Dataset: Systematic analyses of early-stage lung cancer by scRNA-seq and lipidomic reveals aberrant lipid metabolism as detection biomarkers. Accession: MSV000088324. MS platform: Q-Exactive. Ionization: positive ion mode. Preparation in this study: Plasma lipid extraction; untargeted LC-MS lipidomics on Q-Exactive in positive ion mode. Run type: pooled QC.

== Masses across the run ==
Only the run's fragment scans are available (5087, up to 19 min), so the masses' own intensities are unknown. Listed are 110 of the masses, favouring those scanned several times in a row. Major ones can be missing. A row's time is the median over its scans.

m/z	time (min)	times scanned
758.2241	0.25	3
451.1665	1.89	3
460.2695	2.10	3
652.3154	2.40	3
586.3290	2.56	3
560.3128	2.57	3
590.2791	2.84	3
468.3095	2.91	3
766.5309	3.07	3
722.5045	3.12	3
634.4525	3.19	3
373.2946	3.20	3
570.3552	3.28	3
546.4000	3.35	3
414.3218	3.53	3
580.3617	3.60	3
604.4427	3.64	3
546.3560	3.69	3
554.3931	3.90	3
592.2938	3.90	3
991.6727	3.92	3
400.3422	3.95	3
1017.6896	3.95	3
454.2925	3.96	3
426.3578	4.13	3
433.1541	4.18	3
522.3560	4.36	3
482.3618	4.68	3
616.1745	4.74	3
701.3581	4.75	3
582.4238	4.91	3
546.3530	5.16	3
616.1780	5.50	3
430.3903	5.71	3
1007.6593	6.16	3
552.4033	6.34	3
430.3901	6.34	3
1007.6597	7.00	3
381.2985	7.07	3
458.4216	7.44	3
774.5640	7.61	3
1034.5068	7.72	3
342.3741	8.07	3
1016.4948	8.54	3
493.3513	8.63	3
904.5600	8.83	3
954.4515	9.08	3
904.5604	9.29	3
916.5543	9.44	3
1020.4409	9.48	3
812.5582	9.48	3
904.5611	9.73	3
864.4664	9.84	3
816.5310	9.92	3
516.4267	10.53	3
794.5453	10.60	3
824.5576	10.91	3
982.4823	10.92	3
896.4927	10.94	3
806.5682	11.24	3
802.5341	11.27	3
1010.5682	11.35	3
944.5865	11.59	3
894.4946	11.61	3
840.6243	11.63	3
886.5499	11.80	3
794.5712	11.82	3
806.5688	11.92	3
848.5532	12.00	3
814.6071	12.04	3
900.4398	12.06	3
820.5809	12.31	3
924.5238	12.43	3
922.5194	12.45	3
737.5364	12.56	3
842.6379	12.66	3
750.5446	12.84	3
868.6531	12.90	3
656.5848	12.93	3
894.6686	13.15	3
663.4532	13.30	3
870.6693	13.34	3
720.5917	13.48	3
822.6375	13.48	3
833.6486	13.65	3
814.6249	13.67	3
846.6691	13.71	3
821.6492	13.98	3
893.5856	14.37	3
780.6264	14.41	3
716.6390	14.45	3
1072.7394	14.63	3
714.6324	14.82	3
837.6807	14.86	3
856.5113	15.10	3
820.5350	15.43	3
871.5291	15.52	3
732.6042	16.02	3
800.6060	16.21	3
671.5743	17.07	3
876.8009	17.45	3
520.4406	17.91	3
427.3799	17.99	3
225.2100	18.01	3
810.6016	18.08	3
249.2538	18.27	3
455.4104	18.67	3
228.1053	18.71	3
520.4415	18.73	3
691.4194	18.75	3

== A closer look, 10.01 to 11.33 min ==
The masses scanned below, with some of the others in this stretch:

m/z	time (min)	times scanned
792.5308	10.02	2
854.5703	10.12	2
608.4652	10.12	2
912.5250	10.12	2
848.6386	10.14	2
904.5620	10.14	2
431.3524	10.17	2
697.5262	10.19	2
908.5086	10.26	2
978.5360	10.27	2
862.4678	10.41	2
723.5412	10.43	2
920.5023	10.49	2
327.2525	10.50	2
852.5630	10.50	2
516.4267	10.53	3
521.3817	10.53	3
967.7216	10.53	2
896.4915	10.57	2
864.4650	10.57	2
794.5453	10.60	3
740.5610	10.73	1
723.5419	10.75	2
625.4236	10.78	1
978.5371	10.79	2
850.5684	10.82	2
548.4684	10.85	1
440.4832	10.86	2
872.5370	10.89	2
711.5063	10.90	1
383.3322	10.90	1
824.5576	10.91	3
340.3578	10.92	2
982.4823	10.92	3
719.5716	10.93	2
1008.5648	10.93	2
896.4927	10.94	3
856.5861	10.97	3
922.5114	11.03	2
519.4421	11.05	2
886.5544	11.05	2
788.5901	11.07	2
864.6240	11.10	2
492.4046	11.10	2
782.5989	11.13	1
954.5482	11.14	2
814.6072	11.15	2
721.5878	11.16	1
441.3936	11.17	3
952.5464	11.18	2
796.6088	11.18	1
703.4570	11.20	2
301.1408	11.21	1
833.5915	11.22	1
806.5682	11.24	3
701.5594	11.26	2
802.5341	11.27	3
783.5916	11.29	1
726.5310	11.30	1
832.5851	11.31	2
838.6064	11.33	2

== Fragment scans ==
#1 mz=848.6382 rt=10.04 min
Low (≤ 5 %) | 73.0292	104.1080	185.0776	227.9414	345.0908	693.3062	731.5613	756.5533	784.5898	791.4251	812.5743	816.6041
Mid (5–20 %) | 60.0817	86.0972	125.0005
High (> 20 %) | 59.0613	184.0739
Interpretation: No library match. No confident formula. Low-mass fragments fit 86.0972 C5H12N+, 60.0817 C3H10N+, 59.0613 C2H7N2+.

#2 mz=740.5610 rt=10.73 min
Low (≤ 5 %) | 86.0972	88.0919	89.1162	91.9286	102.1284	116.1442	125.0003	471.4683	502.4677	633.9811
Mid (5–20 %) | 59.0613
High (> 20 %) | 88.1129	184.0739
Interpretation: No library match. No confident formula. Low-mass fragments fit 88.1129 C5H14N+, 59.0613 C2H7N2+.

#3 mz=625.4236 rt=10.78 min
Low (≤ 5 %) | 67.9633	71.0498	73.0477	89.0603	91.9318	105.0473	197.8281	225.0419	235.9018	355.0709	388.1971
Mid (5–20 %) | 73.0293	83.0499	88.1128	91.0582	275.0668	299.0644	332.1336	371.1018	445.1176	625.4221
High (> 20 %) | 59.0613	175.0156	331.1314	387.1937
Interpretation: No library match. No confident formula. Low-mass fragments fit 88.1128 C5H14N+, 73.0293 C3H5O2+, 59.0613 C2H7N2+.

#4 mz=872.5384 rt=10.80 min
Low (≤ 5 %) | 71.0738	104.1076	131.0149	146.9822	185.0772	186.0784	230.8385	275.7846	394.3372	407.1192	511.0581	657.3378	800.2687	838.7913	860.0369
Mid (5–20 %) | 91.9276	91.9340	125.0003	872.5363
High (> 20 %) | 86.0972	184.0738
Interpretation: Tentative composition C47H80NNaO10P+. This ion alone may not settle the call.
Peak assignments:
  86.0972 = C5H12N+
  872.5363 = precursor

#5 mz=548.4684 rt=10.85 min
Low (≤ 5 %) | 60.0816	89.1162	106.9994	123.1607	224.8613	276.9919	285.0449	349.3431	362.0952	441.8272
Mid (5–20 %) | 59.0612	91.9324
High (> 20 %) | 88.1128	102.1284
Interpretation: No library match. No confident formula. Low-mass fragments fit 102.1284 C6H16N+, 88.1128 C5H14N+, 59.0612 C2H7N2+.

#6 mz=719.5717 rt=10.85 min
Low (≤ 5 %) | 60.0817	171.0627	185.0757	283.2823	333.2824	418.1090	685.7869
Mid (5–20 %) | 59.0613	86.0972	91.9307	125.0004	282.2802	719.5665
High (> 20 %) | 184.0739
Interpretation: Likely formula C39H79N2O7P ([M+H]+, ion C39H80N2O7P+).
Peak assignments:
  59.0613 = C2H7N2+
  86.0972 = C5H12N+
  282.2802 = C18H36NO+
  719.5665 = precursor

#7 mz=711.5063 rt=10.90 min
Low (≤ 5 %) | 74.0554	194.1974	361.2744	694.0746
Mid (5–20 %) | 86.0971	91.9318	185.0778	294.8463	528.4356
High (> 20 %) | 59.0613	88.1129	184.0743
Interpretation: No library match. No confident formula. Low-mass fragments fit 88.1129 C5H14N+, 86.0971 C5H12N+, 59.0613 C2H7N2+.

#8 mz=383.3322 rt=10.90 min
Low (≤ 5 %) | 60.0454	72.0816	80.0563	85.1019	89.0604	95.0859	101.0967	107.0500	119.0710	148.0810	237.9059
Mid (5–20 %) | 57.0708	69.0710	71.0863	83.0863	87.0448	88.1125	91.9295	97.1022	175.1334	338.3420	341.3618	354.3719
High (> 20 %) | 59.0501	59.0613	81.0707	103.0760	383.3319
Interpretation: Tentative composition C27H43O+. This scan alone may not settle the call. Some main peaks are unassigned, so the spectrum may be mixed.

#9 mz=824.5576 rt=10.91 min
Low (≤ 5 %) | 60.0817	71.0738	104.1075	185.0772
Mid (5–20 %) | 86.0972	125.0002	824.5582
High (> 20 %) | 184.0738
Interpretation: A weak lead: PC 36:2, C44H84NO8P, [M+K]+. This ion alone may not settle the call.
Peak assignments:
  86.0972 = C5H12N+
  824.5582 = precursor

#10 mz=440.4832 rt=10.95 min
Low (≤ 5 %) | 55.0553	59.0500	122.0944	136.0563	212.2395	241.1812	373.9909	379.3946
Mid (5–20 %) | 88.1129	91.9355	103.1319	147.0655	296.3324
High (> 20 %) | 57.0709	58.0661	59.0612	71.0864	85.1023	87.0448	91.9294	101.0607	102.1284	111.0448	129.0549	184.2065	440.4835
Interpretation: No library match. No confident formula. Low-mass fragments fit 102.1284 C6H16N+, 88.1129 C5H14N+, 87.0448 C4H7O2+, 85.1023 C6H13+, 71.0864 C5H11+, 59.0612 C2H7N2+, 59.0500 C3H7O+, 58.0661 C3H8N+, 57.0709 C4H9+, 55.0553 C4H7+.

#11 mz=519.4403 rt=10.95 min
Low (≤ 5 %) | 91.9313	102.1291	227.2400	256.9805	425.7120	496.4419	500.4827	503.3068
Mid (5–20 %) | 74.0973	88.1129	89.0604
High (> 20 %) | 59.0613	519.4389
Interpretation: Composition C31H60NaO4+; not identified further. This ion alone may not settle the call. Some main peaks are unassigned, so the spectrum may be mixed.

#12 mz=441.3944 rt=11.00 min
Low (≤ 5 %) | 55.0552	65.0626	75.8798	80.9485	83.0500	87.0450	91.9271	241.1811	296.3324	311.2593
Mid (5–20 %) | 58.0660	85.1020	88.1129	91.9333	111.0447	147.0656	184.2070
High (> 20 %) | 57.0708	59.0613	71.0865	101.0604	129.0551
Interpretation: Likely formula C27H52O4 ([M+H]+, ion C27H53O4+). Likely class: Fatty Acyls.
Ranked candidates for C27H52O4 [M+H]+:
  CCCCCCCCCCCCCOC(=O)CCCCC(=O)OCCCCCCCC (in silico) (14%)
  not listed (86%)
Peak assignments:
  57.0708 = C4H9+
  71.0865 = C5H11+
  83.0500 = C5H7O+
  85.1020 = C6H13+
  101.0604 = C5H9O2+
  111.0447 = C6H7O2+
  129.0551 = C6H9O3+
  147.0656 = C6H11O4+

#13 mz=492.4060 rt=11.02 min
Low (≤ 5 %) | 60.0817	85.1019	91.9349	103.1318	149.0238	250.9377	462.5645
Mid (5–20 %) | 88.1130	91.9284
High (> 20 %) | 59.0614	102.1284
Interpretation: Tentative composition C30H54NO4+.
Peak assignments:
  60.0817 = C3H10N+
  88.1130 = C5H14N+
  102.1284 = C6H16N+

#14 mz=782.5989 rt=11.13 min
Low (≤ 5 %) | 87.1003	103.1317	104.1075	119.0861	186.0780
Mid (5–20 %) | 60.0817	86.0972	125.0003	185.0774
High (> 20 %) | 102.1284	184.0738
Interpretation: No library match. No confident formula. Low-mass fragments fit 102.1284 C6H16N+, 86.0972 C5H12N+, 60.0817 C3H10N+.

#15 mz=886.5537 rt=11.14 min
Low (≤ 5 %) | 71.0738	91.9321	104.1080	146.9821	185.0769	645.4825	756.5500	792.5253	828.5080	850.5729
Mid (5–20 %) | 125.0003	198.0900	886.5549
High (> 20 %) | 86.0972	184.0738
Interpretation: Tentative composition C48H82NNaO10P+. This ion alone may not settle the call.
Peak assignments:
  86.0972 = C5H12N+
  886.5549 = precursor

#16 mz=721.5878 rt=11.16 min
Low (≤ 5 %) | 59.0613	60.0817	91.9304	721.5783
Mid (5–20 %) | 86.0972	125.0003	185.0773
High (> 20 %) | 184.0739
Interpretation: A weak lead: SM 34:0;O3, C39H81N2O7P, [M+H]+. This scan alone may not settle the call.
Peak assignments:
  59.0613 = C2H7N2+
  86.0972 = C5H12N+

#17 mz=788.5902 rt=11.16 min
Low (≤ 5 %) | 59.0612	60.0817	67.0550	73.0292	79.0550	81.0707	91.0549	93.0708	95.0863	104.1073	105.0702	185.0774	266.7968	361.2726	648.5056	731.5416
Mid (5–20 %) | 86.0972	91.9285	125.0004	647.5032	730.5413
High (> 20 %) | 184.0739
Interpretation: Tentative composition C42H83N3O8P+.
Peak assignments:
  86.0972 = C5H12N+
  647.5032 = C36H72O7P+
  730.5413 = C40H77NO8P+ (loss of C2H6N2)

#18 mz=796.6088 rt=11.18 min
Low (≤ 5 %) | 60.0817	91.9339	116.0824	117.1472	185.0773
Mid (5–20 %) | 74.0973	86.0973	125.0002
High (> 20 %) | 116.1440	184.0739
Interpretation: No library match. No confident formula. Low-mass fragments fit 116.1440 C7H18N+, 86.0973 C5H12N+, 74.0973 C4H12N+.

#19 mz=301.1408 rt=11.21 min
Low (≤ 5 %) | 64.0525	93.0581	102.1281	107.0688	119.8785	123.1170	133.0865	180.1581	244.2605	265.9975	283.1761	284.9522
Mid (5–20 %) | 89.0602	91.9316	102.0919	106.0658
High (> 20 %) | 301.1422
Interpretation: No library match. No confident formula. Low-mass fragments fit 102.1281 C6H16N+, 89.0602 C4H9O2+.

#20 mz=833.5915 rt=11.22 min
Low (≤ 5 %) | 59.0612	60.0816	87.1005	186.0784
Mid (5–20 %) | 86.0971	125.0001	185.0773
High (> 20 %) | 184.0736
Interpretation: Probably PC 40:7, C48H82NO8P, as [M+H]+. What was isolated is the M+1 isotope of that ion.

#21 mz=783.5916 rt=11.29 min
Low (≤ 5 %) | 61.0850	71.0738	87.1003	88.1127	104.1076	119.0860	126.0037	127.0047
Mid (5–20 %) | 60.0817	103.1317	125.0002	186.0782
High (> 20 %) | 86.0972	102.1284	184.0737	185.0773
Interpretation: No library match. No confident formula. Low-mass fragments fit 102.1284 C6H16N+, 86.0972 C5H12N+, 60.0817 C3H10N+.

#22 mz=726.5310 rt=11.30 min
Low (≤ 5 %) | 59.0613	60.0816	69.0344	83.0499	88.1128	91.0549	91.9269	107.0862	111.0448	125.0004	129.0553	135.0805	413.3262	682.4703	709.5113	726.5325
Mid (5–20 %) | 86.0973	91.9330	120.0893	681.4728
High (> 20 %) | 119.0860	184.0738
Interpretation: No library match. No confident formula. Precursor loses C2H7N to 681.4728. Low-mass fragments fit 86.0973 C5H12N+.

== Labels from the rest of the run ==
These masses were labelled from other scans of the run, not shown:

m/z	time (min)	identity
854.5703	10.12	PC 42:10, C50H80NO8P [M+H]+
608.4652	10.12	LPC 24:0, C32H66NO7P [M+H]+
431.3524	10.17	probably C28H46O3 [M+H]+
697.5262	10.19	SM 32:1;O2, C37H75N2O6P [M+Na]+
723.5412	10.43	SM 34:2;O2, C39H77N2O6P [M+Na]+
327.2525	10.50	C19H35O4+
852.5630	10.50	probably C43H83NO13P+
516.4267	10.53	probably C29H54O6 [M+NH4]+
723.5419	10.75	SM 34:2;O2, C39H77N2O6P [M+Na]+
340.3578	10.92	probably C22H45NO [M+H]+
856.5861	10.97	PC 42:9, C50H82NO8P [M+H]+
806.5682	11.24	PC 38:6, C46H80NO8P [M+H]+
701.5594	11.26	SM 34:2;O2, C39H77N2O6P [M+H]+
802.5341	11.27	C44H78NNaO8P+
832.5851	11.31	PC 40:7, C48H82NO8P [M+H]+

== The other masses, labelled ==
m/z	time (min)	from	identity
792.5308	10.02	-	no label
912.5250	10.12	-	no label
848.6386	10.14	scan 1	no label
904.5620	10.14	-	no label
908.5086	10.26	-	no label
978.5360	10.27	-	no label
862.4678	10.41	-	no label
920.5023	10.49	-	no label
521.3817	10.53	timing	probably [M+Na]+ of the molecule that gives 516.4267 (C29H54O6)
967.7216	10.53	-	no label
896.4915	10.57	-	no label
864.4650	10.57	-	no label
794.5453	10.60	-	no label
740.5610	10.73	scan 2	no label
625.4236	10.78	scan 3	no label
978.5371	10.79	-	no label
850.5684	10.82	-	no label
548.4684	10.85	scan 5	no label
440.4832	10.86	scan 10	no label
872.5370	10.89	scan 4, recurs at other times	tentatively C47H80NNaO10P+ (perhaps background, or a peak's tail)
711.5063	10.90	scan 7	no label
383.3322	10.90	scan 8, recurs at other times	tentatively C27H43O+ (the spectrum may be mixed) (perhaps background, or a peak's tail)
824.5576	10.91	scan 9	tentatively PC 36:2, C44H84NO8P [M+K]+
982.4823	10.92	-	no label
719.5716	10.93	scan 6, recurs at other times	probably C39H79N2O7P [M+H]+ (perhaps background, or a peak's tail)
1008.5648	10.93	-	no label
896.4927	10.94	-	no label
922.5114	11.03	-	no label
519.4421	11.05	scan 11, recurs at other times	probably C31H60NaO4+ (the spectrum may be mixed) (perhaps background, or a peak's tail)
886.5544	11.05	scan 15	tentatively C48H82NNaO10P+
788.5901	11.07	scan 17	tentatively C42H83N3O8P+
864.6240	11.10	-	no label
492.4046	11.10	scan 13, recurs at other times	tentatively C30H54NO4+ (perhaps background, or a peak's tail)
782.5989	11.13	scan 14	no label
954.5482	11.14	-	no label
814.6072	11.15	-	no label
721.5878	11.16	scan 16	tentatively SM 34:0;O3, C39H81N2O7P [M+H]+
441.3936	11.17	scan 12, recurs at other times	probably C27H52O4 [M+H]+ (perhaps background, or a peak's tail)
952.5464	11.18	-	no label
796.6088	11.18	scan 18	no label
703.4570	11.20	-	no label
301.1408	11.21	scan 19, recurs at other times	no label (perhaps background, or a peak's tail)
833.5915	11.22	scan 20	perhaps an isotope peak of C48H83NO8P+
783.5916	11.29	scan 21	no label
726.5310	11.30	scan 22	no label
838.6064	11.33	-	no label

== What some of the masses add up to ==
- At 10.53 min, 2 masses probably come from one molecule, C29H54O6: 516.4267 [M+NH4]+ and 521.3817 [M+Na]+.